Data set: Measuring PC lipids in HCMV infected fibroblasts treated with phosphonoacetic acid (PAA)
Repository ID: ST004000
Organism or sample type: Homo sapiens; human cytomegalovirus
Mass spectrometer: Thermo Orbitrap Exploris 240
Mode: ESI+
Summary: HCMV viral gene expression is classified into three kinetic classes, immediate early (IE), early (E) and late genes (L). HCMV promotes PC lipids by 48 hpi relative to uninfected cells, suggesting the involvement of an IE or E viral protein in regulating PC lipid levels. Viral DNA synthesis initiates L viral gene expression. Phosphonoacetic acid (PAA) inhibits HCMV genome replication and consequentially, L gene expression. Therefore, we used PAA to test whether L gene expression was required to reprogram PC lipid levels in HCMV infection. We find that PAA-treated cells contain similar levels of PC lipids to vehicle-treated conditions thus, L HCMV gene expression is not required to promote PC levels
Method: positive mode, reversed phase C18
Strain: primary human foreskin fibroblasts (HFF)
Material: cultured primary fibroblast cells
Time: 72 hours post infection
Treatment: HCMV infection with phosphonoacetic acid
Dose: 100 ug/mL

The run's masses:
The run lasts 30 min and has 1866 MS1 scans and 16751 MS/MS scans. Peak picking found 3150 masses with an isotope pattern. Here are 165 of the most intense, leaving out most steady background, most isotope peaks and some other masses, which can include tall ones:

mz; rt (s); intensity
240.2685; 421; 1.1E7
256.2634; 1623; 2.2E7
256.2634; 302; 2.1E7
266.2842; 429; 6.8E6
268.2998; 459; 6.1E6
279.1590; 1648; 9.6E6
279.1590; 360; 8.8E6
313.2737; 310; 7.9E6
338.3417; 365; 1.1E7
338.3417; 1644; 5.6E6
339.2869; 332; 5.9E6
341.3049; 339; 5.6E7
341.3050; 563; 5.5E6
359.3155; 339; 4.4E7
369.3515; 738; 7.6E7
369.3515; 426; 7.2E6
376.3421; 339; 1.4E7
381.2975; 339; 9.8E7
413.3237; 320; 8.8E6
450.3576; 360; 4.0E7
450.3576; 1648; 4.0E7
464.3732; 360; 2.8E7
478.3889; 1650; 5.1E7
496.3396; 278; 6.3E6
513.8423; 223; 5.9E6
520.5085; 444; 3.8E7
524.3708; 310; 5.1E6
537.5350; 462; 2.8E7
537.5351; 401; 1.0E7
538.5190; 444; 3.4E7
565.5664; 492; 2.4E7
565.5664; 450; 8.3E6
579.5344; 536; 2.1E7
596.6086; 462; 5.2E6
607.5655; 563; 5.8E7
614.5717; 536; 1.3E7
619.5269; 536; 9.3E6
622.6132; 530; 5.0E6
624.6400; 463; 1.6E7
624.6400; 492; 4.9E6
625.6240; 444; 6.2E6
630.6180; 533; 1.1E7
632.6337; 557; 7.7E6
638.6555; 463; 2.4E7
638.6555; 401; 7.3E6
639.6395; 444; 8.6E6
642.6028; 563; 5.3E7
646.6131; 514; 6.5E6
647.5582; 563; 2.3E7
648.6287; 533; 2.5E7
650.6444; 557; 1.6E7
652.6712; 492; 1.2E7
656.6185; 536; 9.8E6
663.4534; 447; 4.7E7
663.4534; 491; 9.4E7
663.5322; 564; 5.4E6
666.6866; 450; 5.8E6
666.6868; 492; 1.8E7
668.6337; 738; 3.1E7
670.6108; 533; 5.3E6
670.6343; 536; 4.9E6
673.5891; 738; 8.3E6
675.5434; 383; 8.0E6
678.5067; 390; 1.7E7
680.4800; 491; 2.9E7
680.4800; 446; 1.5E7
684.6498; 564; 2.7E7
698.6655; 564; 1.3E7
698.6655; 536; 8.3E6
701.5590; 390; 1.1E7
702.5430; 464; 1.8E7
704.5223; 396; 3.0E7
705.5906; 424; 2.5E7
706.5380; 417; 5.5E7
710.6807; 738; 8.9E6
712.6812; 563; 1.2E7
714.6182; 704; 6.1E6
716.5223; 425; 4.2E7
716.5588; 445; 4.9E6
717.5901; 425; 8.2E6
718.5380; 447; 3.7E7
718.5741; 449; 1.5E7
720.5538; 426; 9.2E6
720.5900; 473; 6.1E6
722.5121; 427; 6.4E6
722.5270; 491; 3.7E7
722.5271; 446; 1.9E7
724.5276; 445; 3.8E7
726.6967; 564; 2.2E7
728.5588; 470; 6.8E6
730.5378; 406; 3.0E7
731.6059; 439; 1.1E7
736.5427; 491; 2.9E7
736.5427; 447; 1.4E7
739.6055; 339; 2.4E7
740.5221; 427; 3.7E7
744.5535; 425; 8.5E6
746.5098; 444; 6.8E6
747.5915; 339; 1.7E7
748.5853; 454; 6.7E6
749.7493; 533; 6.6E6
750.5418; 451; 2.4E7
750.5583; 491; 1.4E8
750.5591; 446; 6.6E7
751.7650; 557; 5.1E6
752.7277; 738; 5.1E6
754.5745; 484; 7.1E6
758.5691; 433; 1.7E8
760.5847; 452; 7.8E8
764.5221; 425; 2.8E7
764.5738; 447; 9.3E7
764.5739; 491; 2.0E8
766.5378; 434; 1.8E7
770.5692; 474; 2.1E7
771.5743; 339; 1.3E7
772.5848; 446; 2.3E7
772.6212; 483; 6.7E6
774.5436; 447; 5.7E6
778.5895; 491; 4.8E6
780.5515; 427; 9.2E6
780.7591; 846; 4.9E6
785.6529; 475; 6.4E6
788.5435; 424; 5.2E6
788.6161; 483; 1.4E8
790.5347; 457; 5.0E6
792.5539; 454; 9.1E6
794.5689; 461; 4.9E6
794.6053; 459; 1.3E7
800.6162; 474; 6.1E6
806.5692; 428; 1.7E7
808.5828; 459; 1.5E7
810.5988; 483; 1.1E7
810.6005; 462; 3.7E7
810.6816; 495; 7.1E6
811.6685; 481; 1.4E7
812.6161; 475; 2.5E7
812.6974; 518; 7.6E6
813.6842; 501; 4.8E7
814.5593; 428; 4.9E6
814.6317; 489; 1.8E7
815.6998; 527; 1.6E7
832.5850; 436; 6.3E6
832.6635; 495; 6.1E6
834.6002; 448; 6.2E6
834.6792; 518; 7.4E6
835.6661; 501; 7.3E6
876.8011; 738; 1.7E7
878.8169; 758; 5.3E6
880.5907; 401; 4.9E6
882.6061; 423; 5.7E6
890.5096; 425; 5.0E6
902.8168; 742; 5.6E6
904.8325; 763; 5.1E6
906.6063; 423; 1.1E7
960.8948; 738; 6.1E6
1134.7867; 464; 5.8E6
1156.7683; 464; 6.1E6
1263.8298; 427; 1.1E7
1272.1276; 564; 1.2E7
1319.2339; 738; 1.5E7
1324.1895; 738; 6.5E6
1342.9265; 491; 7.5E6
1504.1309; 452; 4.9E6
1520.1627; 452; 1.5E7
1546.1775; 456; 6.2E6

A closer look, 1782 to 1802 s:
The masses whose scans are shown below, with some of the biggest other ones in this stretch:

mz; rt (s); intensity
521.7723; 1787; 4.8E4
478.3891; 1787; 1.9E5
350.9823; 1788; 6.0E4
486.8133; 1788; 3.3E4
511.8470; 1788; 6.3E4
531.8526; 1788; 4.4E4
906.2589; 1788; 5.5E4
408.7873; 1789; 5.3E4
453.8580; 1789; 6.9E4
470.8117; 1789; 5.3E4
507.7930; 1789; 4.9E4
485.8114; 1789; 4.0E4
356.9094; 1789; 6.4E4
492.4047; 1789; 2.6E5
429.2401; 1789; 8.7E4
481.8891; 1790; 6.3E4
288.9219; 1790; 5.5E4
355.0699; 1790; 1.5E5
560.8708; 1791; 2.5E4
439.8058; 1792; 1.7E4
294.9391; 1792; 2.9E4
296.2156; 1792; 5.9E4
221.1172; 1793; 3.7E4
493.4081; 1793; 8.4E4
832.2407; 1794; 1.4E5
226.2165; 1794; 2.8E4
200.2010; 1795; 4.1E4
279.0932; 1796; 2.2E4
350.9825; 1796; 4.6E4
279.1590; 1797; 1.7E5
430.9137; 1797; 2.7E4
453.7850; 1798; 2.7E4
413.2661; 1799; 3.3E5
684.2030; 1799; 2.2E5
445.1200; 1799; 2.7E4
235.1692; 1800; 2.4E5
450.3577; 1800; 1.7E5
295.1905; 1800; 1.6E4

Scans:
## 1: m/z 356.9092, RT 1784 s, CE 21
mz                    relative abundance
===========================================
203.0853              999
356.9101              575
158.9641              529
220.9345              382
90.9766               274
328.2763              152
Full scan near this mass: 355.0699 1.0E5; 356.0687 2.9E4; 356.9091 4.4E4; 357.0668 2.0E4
Likely inorganic or metal-containing ion. Confidence 0.80.

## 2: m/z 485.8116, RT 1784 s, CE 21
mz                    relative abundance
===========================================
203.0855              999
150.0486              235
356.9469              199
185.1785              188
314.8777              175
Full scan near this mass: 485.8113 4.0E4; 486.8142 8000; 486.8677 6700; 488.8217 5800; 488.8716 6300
Likely inorganic or metal-containing ion. This scan alone may not settle the call. Confidence 0.78.

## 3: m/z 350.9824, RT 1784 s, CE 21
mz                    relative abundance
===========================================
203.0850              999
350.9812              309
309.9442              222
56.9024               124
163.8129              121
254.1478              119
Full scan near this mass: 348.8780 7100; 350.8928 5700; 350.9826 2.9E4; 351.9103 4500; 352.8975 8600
Likely inorganic or metal-containing ion. This scan alone may not settle the call. Confidence 0.78.

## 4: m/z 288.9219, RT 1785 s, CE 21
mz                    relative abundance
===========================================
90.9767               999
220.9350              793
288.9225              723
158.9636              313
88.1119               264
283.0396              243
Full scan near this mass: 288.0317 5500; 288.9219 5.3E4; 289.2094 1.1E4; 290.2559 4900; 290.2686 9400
Likely inorganic or metal-containing ion. Confidence 0.80.

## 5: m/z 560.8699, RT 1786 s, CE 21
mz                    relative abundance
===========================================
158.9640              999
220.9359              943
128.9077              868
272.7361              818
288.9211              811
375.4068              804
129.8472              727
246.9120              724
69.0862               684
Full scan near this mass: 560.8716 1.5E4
Likely inorganic or metal-containing ion. Confidence 0.65.

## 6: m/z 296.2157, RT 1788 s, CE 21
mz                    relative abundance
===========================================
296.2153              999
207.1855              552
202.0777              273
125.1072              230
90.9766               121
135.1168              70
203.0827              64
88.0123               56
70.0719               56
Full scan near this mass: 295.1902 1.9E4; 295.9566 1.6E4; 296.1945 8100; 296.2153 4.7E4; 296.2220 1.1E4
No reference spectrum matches. Formula: undetermined.

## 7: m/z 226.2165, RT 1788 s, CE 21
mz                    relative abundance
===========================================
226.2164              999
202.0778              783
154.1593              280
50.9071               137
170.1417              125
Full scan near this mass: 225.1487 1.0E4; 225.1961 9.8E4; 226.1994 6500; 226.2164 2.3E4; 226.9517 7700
Best ion formula, uncertain: C14H28NO+. This scan alone may not settle the call.

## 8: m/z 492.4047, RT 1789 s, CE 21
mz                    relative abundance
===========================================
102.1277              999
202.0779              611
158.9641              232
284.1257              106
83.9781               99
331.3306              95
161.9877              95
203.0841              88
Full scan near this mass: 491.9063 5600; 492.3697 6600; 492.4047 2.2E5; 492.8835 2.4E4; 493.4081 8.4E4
Tentatively CCCCCCNC(=O)CCC(C)C1CCC2C3C(O)CC4CC(O)CCC4(C)C3CC(O)C12C or a related isomer (C30H53NO4, [M+H]+). This scan alone may not settle the call. Confidence 0.67.
Annotated peaks: 102.1277 = C6H16N+
Candidates for C30H53NO4 [M+H]+, with the chance of each: CCCCCCNC(=O)CCC(C)C1CCC2C3C(O)CC4CC(O)CCC4(C)C3CC(O)C12C, p=0.36 | CCCCCCNC(=O)CCC(C)C1CCC2C3C(O)C(O)C4CC(O)CCC4(C)C3CCC12C (in silico), p=0.05 | none of these, p=0.59

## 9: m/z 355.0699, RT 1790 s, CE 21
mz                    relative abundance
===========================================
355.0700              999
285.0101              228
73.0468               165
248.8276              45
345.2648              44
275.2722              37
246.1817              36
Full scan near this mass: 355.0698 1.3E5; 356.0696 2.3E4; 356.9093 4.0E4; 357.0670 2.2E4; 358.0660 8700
Likely siloxane background ion. This scan alone may not settle the call. Confidence 0.93.

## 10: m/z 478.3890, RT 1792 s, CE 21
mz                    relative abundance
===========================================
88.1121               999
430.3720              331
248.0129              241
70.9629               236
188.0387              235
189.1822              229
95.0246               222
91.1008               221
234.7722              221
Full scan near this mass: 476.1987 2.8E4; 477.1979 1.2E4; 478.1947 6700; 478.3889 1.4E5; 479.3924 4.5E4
Best ion formula, uncertain: C29H52NO4+.

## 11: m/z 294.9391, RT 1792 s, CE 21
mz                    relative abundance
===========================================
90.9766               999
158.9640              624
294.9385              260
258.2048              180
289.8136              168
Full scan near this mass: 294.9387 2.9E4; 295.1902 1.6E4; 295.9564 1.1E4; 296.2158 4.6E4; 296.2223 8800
Likely salt cluster ion. Confidence 0.65.

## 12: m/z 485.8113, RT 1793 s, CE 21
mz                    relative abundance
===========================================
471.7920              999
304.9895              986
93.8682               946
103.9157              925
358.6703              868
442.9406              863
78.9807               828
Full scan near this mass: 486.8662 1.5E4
Likely inorganic or metal-containing ion. Confidence 0.65.

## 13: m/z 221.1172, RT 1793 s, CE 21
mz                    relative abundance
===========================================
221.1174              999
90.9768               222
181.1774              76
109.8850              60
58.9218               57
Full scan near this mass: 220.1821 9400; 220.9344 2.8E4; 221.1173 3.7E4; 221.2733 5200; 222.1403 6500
Best ion formula, uncertain: C13H17O3+. This scan alone may not settle the call.

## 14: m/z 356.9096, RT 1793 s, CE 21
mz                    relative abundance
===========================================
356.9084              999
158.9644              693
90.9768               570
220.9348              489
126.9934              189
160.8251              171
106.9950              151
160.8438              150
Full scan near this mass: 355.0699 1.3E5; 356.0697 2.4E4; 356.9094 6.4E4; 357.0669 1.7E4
Likely inorganic or metal-containing ion. Confidence 0.80.

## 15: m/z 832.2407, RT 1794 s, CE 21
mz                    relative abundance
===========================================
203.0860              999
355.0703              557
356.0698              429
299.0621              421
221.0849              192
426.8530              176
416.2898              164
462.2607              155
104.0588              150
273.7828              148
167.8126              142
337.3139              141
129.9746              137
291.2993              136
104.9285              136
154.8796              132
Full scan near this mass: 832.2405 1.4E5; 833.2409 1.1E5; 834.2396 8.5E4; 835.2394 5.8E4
Likely siloxane background ion. This scan alone may not settle the call. Confidence 0.93.

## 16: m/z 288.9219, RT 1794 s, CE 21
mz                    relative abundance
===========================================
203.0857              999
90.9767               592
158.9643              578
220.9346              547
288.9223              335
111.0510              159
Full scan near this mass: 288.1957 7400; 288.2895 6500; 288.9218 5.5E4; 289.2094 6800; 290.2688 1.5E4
Likely inorganic or metal-containing ion. Confidence 0.80.

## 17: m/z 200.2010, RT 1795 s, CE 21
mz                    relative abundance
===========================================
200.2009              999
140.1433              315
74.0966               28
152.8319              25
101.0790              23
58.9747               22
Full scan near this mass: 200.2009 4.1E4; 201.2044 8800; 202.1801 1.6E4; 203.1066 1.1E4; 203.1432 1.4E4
Ion C12H26NO+, likely [M+H]+ of C12H25NO; structure open. Confidence 0.73.
Annotated peaks: 74.0966 = C4H12N+ | 140.1433 = C9H18N+ (C3H8O lost) | 200.2009 = C12H26NO+ (precursor)

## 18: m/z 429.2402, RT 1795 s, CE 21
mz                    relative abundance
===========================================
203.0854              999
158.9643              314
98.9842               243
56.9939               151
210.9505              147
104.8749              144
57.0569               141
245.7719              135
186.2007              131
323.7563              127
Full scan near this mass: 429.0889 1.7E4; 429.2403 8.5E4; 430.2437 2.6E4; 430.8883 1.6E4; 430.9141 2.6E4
Likely siloxane background ion. This scan alone may not settle the call. Confidence 0.93.

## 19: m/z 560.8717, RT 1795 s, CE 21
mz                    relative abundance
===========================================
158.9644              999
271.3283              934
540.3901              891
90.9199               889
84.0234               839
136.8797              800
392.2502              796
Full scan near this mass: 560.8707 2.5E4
Best ion formula, uncertain: C20H11BrKO8S2+. This scan alone may not settle the call. Much of the strong signal is not assigned to this ion.

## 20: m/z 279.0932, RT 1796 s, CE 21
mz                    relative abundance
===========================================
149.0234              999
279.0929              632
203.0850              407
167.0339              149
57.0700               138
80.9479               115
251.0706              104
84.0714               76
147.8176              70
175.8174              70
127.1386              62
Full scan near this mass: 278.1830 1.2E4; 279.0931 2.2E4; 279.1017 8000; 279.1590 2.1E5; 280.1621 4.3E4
Best ion formula, uncertain: C18H16OP+. This spectrum alone may not be enough to confirm it. Much of the strong signal is not assigned to this ion. The spectrum may be mixed.

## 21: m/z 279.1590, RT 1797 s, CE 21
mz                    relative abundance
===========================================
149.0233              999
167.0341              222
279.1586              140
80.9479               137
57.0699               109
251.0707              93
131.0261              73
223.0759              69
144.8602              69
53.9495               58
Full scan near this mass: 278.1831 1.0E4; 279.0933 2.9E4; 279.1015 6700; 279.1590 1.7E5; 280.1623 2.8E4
Tentatively MEHP, CCCCC(CC)COC(=O)c1ccccc1C(=O)O (C16H22O4, [M+H]+). Confidence 0.64. Likely class: Benzene and substituted derivatives.
Annotated peaks: 57.0699 = C4H9+ | 149.0233 = C8H5O3+ | 167.0341 = C8H7O4+ | 279.1586 = C16H23O4+ (precursor)
Candidates for C16H22O4 [M+H]+, with the chance of each: MEHP, CCCCC(CC)COC(=O)c1ccccc1C(=O)O, p=0.64 | Octyl hydrogen phthalate, CCCCCCCCOC(=O)c1ccccc1C(=O)O, p=0.04 | none of these, p=0.32

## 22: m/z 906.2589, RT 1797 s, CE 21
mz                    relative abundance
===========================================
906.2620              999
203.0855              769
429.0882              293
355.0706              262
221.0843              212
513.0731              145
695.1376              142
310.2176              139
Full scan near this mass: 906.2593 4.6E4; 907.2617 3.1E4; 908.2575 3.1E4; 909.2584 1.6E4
Likely siloxane background ion. Confidence 0.95.

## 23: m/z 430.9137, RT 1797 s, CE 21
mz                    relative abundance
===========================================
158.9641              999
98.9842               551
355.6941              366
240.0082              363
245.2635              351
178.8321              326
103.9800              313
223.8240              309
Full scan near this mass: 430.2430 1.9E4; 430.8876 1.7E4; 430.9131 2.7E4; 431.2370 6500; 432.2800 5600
Likely salt cluster ion. Confidence 0.65. The spectrum may be mixed.

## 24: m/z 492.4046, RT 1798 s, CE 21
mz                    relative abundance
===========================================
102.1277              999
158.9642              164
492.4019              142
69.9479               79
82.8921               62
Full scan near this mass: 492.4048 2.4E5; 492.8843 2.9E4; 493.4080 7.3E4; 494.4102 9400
Tentatively CCCCCCNC(=O)CCC(C)C1CCC2C3C(O)CC4CC(O)CCC4(C)C3CC(O)C12C or a related isomer (C30H53NO4, [M+H]+). This scan alone may not settle the call. Confidence 0.67.
Annotated peaks: 102.1277 = C6H16N+ | 492.4019 = C30H54NO4+ (precursor)
Candidates for C30H53NO4 [M+H]+, with the chance of each: CCCCCCNC(=O)CCC(C)C1CCC2C3C(O)CC4CC(O)CCC4(C)C3CC(O)C12C, p=0.36 | CCCCCCNC(=O)CCC(C)C1CCC2C3C(O)C(O)C4CC(O)CCC4(C)C3CCC12C (in silico), p=0.05 | none of these, p=0.59

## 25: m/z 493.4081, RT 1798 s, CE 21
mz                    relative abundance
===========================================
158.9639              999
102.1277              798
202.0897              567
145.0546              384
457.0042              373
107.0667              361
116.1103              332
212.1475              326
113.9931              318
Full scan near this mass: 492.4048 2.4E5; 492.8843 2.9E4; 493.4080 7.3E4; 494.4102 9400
Best ion formula, uncertain: C30H54NO4+. The selected precursor is its M+1 isotope peak.

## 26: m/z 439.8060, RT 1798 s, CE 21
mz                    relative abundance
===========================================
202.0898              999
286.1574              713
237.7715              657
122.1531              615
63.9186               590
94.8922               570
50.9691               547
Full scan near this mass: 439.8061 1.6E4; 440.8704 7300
Likely inorganic or metal-containing ion. This scan alone may not settle the call. Confidence 0.78.

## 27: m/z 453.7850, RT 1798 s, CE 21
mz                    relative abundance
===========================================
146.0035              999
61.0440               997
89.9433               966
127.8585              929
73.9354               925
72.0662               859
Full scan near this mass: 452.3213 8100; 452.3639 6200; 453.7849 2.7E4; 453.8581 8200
Likely inorganic or metal-containing ion. This scan alone may not settle the call. Confidence 0.78.

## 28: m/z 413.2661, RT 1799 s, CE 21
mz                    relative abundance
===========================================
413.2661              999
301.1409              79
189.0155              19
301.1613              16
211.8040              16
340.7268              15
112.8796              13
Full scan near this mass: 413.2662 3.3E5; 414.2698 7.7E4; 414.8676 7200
Tentatively Dioctyl Phthalate, CCCCCCCCOC(=O)c1ccccc1C(=O)OCCCCCCCC or a related isomer (C24H38O4, [M+Na]+). Confidence 0.53.
Annotated peaks: 189.0155 = C8H6NaO4+ | 301.1409 = C16H22NaO4+ | 413.2661 = C24H38NaO4+ (precursor)

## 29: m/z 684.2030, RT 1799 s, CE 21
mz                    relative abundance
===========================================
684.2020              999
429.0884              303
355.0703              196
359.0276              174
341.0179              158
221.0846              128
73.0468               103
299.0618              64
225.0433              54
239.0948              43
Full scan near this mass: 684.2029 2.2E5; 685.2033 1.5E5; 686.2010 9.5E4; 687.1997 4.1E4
Likely siloxane background ion. Confidence 0.95.

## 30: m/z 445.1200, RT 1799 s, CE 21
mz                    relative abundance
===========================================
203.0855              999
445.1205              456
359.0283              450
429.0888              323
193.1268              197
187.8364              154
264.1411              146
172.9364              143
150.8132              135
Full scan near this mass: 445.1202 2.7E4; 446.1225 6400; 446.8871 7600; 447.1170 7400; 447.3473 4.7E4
Likely siloxane background ion. This scan alone may not settle the call. Confidence 0.93.

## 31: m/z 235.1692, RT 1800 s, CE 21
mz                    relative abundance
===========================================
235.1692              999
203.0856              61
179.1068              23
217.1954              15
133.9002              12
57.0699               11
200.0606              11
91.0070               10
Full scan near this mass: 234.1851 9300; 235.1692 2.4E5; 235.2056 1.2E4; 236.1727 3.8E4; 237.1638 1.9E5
Best ion formula, uncertain: C15H23O2+.

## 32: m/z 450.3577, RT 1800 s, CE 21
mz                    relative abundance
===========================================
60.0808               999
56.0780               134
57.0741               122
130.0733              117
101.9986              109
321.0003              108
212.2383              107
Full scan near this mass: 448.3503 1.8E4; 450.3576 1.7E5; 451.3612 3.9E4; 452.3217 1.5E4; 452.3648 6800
Best ion formula, uncertain: C27H48NO4+. Confidence 0.74.
Annotated peaks: 60.0808 = C3H10N+

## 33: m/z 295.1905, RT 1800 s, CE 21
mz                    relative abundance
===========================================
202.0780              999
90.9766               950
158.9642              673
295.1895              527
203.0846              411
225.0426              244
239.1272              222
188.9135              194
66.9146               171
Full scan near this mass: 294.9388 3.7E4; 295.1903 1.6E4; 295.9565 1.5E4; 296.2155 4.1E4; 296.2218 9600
Best ion formula, uncertain: C17H27O4+. Another ion of the same compound would help confirm this. Much of the strong signal is not assigned to this ion. The spectrum may be mixed.

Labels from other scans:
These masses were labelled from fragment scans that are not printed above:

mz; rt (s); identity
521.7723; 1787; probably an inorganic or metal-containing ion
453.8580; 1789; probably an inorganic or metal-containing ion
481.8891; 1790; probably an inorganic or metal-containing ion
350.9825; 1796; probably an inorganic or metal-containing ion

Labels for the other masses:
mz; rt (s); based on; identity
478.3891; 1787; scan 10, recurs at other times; tentatively C29H52NO4+ (perhaps background, or a peak's tail)
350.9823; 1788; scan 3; probably an inorganic or metal-containing ion
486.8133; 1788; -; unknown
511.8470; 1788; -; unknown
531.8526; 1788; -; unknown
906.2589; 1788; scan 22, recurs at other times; probably a siloxane background ion (perhaps background, or a peak's tail)
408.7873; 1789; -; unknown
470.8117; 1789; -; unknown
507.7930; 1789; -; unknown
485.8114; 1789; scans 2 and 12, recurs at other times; probably an inorganic or metal-containing ion (perhaps background, or a peak's tail)
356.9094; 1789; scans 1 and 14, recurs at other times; probably an inorganic or metal-containing ion (perhaps background, or a peak's tail)
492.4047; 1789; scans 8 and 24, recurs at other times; tentatively CCCCCCNC(=O)CCC(C)C1CCC2C3C(O)CC4CC(O)CCC4(C)C3CC(O)C12C or an isomer, C30H53NO4 [M+H]+ (perhaps background, or a peak's tail)
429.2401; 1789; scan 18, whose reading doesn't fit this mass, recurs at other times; unknown (perhaps background, or a peak's tail)
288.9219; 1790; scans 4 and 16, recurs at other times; probably an inorganic or metal-containing ion (perhaps background, or a peak's tail)
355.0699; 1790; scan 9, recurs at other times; probably a siloxane background ion (perhaps background, or a peak's tail)
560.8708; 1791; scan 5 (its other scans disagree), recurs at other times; probably an inorganic or metal-containing ion (perhaps background, or a peak's tail)
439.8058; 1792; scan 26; probably an inorganic or metal-containing ion
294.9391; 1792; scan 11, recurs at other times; probably a salt cluster ion (perhaps background, or a peak's tail)
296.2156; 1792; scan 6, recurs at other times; unknown (perhaps background, or a peak's tail)
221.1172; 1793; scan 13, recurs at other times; tentatively C13H17O3+ (perhaps background, or a peak's tail)
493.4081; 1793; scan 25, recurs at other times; perhaps an isotope peak of C30H54NO4+ (perhaps background, or a peak's tail)
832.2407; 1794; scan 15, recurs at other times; probably a siloxane background ion (perhaps background, or a peak's tail)
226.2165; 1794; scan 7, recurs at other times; tentatively C14H28NO+ (perhaps background, or a peak's tail)
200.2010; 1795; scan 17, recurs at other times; probably C12H25NO [M+H]+ (perhaps background, or a peak's tail)
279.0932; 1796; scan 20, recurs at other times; tentatively C18H16OP+ (the spectrum may be mixed) (perhaps background, or a peak's tail)
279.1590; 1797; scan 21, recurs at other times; tentatively MEHP, C16H22O4 [M+H]+, usually a lab contaminant (perhaps background, or a peak's tail)
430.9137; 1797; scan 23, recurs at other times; probably a salt cluster ion (perhaps background, or a peak's tail)
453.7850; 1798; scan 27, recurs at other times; probably an inorganic or metal-containing ion (perhaps background, or a peak's tail)
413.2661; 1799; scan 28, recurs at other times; tentatively Dioctyl Phthalate or an isomer, C24H38O4 [M+Na]+, usually a lab contaminant (perhaps background, or a peak's tail)
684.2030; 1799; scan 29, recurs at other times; probably a siloxane background ion (perhaps background, or a peak's tail)
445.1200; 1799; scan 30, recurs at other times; probably a siloxane background ion (perhaps background, or a peak's tail)
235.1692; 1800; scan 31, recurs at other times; tentatively C15H23O2+ (perhaps background, or a peak's tail)
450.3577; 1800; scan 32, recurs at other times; tentatively C27H48NO4+ (perhaps background, or a peak's tail)
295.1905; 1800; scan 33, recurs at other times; tentatively C17H27O4+ (the spectrum may be mixed) (perhaps background, or a peak's tail)